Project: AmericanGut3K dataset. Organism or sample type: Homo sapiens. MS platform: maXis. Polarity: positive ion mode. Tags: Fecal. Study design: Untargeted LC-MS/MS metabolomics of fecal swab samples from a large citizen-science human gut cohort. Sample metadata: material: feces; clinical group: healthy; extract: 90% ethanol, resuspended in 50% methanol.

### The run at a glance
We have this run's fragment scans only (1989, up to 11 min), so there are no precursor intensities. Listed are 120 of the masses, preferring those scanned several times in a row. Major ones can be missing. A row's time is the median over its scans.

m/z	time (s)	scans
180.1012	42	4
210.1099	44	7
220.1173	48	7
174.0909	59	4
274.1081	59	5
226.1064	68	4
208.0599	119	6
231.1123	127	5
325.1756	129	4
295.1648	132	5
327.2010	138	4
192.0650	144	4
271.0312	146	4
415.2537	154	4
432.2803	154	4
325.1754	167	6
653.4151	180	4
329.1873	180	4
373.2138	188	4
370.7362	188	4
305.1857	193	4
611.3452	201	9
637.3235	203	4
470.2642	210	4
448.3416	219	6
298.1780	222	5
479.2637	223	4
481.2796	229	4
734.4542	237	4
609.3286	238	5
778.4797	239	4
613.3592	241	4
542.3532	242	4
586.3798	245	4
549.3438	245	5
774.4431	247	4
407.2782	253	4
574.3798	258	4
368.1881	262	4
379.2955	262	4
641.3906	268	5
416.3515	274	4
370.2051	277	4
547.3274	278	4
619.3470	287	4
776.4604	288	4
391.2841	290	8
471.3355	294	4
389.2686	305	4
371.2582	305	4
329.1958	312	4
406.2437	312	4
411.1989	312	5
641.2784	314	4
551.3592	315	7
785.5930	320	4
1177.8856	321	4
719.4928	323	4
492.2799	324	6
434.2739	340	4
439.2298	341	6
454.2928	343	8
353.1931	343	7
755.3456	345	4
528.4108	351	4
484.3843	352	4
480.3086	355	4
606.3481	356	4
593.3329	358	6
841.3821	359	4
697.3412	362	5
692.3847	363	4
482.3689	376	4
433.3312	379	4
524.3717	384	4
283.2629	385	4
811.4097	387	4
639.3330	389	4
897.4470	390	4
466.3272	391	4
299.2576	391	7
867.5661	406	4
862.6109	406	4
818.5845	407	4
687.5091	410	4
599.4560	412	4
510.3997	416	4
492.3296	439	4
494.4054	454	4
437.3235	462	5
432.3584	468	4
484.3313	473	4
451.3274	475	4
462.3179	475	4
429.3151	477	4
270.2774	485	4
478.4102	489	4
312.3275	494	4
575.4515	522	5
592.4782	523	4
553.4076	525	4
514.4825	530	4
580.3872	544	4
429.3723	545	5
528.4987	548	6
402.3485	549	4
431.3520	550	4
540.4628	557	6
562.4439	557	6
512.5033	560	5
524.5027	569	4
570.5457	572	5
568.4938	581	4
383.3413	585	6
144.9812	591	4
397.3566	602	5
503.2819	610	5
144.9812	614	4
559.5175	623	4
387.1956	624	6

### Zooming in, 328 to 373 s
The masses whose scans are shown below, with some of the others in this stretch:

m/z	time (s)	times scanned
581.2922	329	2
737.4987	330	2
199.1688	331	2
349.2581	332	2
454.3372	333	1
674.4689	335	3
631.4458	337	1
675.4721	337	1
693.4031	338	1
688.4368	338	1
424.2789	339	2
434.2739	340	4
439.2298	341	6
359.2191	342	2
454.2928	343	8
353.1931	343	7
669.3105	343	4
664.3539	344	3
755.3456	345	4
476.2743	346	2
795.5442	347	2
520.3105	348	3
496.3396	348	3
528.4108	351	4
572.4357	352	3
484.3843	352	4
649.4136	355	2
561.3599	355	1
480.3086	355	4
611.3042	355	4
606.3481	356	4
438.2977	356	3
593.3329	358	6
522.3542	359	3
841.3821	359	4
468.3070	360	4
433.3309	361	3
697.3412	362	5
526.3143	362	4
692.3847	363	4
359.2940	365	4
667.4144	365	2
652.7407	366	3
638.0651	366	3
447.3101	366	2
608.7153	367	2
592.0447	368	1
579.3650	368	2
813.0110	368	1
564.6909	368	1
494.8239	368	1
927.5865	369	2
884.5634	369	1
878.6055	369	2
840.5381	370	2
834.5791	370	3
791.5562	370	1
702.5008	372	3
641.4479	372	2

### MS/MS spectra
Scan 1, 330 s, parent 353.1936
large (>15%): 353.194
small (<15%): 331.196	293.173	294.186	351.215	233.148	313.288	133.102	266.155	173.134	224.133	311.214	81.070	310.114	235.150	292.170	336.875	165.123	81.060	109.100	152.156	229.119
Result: Best ion formula, uncertain: C17H30NaO6+. A better scan would help confirm this.

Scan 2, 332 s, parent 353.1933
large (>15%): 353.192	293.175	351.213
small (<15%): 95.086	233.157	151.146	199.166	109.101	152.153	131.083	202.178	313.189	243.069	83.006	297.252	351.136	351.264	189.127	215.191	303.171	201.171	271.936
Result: Best ion formula, uncertain: C17H30NaO6+.

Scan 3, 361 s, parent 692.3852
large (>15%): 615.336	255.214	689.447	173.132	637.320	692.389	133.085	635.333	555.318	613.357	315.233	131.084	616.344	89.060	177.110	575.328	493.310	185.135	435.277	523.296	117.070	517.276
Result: Low-mass fragments fit 173.132 C13H17+, 117.070 C9H9+, 89.060 C4H9O2+.

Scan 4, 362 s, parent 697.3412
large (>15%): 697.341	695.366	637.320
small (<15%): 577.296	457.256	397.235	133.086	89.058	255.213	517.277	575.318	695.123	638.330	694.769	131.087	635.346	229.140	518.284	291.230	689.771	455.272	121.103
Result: Best ion formula, uncertain: C33H54NaO14+. A better scan would help confirm this.

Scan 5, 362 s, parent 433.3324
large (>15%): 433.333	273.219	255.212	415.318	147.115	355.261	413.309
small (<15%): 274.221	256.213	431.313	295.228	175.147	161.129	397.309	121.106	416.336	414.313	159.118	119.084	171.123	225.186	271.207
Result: No confident match or formula.

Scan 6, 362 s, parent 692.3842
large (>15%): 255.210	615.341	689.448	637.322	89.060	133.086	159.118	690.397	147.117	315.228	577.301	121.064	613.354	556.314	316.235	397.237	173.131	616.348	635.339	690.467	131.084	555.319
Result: Best ion formula, uncertain: C33H58NO14+.
Fragment ions: 89.060: C4H9O2+ | 121.064: C8H9O+ | 131.084: C10H11+ | 133.086: C6H13O3+ | 173.131: C13H17+ | 255.210: C19H27+ | 555.319: C32H45NO7+• | 577.301: C31H45O10+ | 613.354: C32H53O11+ (CH5NO3 lost) | 616.348: C27H54NO14+ (C6H4 lost)

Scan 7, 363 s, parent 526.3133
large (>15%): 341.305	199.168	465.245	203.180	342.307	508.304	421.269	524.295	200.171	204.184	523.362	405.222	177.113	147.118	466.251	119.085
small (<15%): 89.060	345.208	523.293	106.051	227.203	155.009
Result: A weak lead: LPS 18:0, C24H48NO9P, [M+H]+.
Fragment ions: 89.060: C4H9O2+ | 119.085: C9H11+ | 155.009: C3H8O5P+ | 177.113: C11H15NO+• | 199.168: C12H23O2+ | 203.180: C15H23+ | 341.305: C21H41O3+ | 405.222: C16H38O9P+ | 421.269: C21H42O6P+ | 508.304: C24H47NO8P+ (H2O lost)

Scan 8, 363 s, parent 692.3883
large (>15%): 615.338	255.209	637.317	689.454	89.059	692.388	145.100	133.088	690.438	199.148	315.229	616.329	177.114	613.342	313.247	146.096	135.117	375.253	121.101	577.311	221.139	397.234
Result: Low-mass fragments fit 146.096 C10H12N+, 145.100 C11H13+, 135.117 C10H15+, 121.101 C9H13+, 89.059 C4H9O2+.

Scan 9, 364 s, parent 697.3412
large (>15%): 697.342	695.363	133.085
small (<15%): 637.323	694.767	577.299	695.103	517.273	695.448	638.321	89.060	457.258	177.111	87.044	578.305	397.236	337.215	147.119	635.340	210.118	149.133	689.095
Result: Best ion formula, uncertain: C33H54NaO14+. A better scan would help confirm this.
Fragment ions: 87.044: C4H7O2+ | 89.060: C4H9O2+ | 133.085: C6H13O3+ | 149.133: C11H17+ | 177.111: C8H17O4+ | 337.215: C23H29O2+ | 397.236: C23H34NaO4+ | 517.273: C27H42NaO8+ | 635.340: C32H52NaO11+ (CH2O3 lost) | 637.323: C33H49O12+ | 638.321: C31H51NaO12+• | 697.342: C33H54NaO14+ (precursor)

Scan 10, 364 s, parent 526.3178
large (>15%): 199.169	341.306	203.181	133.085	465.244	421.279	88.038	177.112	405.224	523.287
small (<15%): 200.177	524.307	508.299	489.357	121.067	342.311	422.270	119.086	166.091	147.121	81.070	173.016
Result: A weak lead: LPS 18:0, C24H48NO9P, [M+H]+.
Fragment ions: 81.070: C6H9+ | 88.038: C3H6NO2+ | 119.086: C9H11+ | 133.085: C6H13O3+ | 177.112: C8H17O4+ | 199.169: C12H23O2+ | 341.306: C21H41O3+ | 405.224: C16H38O9P+ | 508.299: C24H47NO8P+ (H2O lost)

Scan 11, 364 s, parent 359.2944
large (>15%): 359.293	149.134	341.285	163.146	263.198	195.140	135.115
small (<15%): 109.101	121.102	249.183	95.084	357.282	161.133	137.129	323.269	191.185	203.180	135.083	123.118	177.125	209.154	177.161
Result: The ion is C24H39O2+. A better scan would help confirm this.

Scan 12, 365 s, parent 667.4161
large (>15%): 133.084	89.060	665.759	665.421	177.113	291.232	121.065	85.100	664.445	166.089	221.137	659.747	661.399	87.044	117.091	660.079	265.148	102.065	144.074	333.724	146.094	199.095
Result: Low-mass fragments fit 121.065 C8H9O+, 117.091 C6H13O2+, 102.065 C3H8N3O+, 89.060 C4H9O2+, 87.044 C4H7O2+, 85.100 C6H13+.

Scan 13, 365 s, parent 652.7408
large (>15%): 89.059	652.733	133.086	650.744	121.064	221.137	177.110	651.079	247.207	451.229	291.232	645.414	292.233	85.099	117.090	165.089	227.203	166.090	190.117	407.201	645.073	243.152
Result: Low-mass fragments fit 133.086 C6H13O3+, 89.059 C4H9O2+.

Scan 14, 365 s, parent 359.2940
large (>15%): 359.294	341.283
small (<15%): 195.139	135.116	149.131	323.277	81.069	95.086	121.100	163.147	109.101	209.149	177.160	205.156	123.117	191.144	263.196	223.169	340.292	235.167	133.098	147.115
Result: The ion is C24H39O2+. A better scan would help confirm this.

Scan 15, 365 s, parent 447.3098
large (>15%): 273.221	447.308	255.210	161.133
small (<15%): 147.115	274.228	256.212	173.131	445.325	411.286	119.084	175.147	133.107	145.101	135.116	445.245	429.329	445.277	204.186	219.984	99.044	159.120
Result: Likely formula C27H42O5 ([M+H]+, ion C27H43O5+).
Fragment ions: 145.101: C11H13+ | 173.131: C13H17+ | 175.147: C13H19+ | 255.210: C19H27+ | 273.221: C19H29O+ | 274.228: C19H30O+• | 411.286: C27H39O3+ (2 H2O lost) | 447.308: C27H43O5+ (precursor)

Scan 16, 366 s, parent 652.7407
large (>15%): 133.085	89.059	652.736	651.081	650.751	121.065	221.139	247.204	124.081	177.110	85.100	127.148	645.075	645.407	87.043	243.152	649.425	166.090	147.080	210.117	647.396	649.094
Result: Low-mass fragments fit 127.148 C9H19+, 121.065 C8H9O+, 89.059 C4H9O2+, 87.043 C4H7O2+.

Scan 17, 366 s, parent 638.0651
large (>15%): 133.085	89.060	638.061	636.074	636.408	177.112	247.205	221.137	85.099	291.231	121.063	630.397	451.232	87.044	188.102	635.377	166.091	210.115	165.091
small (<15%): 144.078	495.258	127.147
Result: Low-mass fragments fit 127.147 C9H19+, 89.060 C4H9O2+, 87.044 C4H7O2+.

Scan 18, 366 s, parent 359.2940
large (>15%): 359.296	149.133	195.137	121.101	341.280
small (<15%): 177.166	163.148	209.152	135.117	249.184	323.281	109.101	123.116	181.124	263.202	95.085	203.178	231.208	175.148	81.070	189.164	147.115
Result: Low-mass fragments fit 163.148 C12H19+, 135.117 C10H15+, 123.116 C9H15+, 121.101 C9H13+, 109.101 C8H13+, 95.085 C7H11+, 81.070 C6H9+.

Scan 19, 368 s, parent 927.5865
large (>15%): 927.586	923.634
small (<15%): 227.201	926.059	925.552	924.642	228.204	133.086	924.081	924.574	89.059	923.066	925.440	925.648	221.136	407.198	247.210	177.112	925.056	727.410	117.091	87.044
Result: Best ion formula, uncertain: C44H88NaO18+. A better scan would help confirm this.

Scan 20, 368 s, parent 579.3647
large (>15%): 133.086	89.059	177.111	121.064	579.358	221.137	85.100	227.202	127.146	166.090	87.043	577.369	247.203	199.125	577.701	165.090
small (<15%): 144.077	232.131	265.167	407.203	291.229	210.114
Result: Formula candidates: C31H51N2O8+ 0.10. Low-mass fragments fit 89.059 C4H9O2+, 87.043 C4H7O2+, 85.100 C6H13+.

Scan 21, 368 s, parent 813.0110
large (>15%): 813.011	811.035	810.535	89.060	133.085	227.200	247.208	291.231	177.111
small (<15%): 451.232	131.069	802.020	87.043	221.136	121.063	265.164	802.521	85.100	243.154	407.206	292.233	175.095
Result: Low-mass fragments fit 89.060 C4H9O2+, 87.043 C4H7O2+, 85.100 C6H13+.

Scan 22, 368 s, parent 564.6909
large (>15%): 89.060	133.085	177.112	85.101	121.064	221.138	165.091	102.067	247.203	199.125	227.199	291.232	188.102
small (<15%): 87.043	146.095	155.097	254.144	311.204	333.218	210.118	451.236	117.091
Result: Low-mass fragments fit 117.091 C6H13O2+, 89.060 C4H9O2+, 87.043 C4H7O2+, 85.101 C6H13+.

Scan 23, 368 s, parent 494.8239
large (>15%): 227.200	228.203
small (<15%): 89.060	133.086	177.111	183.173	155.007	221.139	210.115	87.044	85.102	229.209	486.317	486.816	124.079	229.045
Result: Low-mass fragments fit 133.086 C6H13O3+, 89.060 C4H9O2+.

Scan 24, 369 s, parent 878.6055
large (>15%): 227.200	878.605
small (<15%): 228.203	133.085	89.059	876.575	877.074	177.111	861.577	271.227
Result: [M+NH4]+ of C42H84O17; probably CCCCCCCCCCCC(=O)OCCOCCOCCOCCOCCOCCOCCOCCOCCOCCOCCOCCOCCOCCOCCO or a near isomer.
Fragment ions: 89.059: C4H9O2+ | 133.085: C6H13O3+ | 177.111: C8H17O4+ | 227.200: C14H27O2+ | 878.605: C42H88NO17+ (precursor)

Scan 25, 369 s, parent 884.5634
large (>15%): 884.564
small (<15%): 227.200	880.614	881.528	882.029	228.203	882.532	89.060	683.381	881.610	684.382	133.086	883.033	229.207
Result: Low-mass fragments fit 133.086 C6H13O3+, 89.060 C4H9O2+.

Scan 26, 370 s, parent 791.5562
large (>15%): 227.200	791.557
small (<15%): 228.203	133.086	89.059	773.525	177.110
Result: Tentatively CCCCCCCCCCCC(=O)OCCOCCOCCOCCOCCOCCOCCOCCOCCOCCOCCOCCOCCO or a related isomer (C38H76O15, [M+NH4]+). What was isolated is the M+1 isotope of that ion.

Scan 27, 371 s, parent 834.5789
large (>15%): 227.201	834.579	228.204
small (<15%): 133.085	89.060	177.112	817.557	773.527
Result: [M+NH4]+ of C40H80O16; probably CCCCCCCCCCCC(=O)OCCOCCOCCOCCOCCOCCOCCOCCOCCOCCOCCOCCOCCOCCO or a near isomer. Likely class: Fatty Acyls.
Fragment ions: 89.060: C4H9O2+ | 133.085: C6H13O3+ | 177.112: C8H17O4+ | 227.201: C14H27O2+ | 834.579: C40H84NO16+ (precursor)

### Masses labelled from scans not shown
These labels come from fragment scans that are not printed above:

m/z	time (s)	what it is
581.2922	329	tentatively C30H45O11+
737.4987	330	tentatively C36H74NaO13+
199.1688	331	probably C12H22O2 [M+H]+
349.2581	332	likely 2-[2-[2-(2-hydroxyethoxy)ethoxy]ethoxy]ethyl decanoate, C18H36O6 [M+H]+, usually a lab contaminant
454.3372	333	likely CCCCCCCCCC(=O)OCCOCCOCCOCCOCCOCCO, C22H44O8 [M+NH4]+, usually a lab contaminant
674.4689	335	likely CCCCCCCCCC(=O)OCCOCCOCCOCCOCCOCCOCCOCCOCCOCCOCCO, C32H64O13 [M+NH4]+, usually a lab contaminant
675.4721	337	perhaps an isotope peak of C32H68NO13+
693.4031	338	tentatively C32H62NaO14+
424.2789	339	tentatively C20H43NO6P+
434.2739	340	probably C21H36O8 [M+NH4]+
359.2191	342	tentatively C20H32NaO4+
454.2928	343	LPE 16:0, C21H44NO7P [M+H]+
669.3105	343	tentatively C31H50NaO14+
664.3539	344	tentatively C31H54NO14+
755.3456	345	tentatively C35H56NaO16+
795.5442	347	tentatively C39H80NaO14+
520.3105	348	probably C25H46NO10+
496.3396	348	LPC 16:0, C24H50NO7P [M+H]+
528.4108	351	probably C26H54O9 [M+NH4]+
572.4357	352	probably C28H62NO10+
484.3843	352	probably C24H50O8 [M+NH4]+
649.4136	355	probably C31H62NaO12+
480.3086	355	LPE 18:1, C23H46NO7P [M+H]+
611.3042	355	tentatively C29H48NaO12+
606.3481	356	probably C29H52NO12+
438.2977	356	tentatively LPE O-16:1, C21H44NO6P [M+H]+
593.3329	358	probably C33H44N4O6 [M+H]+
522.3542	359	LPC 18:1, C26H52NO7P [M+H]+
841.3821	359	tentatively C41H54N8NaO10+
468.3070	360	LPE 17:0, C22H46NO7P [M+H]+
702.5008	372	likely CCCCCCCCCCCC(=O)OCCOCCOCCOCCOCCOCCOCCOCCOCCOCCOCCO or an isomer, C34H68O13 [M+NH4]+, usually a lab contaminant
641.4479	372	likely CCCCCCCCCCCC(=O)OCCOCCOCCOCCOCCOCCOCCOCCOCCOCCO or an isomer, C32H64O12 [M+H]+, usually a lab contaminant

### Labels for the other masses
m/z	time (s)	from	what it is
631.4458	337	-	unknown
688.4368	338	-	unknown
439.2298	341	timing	probably [M+Na]+ of the molecule that gives 434.2739 (C21H36O8)
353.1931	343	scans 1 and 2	tentatively C17H30NaO6+
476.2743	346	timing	probably [M+Na]+ of the molecule that gives 454.2928 (LPE 16:0)
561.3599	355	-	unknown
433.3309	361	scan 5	unknown
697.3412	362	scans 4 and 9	tentatively C33H54NaO14+
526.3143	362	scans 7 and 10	tentatively LPS 18:0, C24H48NO9P [M+H]+
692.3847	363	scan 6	tentatively C33H58NO14+
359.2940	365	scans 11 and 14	probably C24H39O2+
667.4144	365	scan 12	unknown
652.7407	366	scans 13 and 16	unknown
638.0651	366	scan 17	unknown
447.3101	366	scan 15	probably C27H42O5 [M+H]+
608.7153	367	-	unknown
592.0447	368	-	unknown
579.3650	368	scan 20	unknown
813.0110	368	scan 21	unknown
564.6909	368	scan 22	unknown
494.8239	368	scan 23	unknown
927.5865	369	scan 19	tentatively C44H88NaO18+
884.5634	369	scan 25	unknown
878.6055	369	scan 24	likely CCCCCCCCCCCC(=O)OCCOCCOCCOCCOCCOCCOCCOCCOCCOCCOCCOCCOCCOCCOCCO or an isomer, C42H84O17 [M+NH4]+, usually a lab contaminant
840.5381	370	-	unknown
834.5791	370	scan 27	likely CCCCCCCCCCCC(=O)OCCOCCOCCOCCOCCOCCOCCOCCOCCOCCOCCOCCOCCOCCO or an isomer, C40H80O16 [M+NH4]+, usually a lab contaminant
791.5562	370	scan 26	perhaps an isotope peak of C38H80NO15+

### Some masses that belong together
- At 340 s, 2 masses probably come from one molecule, C21H36O8: 434.2739 [M+NH4]+ and 439.2298 [M+Na]+.
- At 343 s, 2 masses probably come from one molecule, LPE 16:0 (C21H44NO7P): 454.2928 [M+H]+ and 476.2743 [M+Na]+.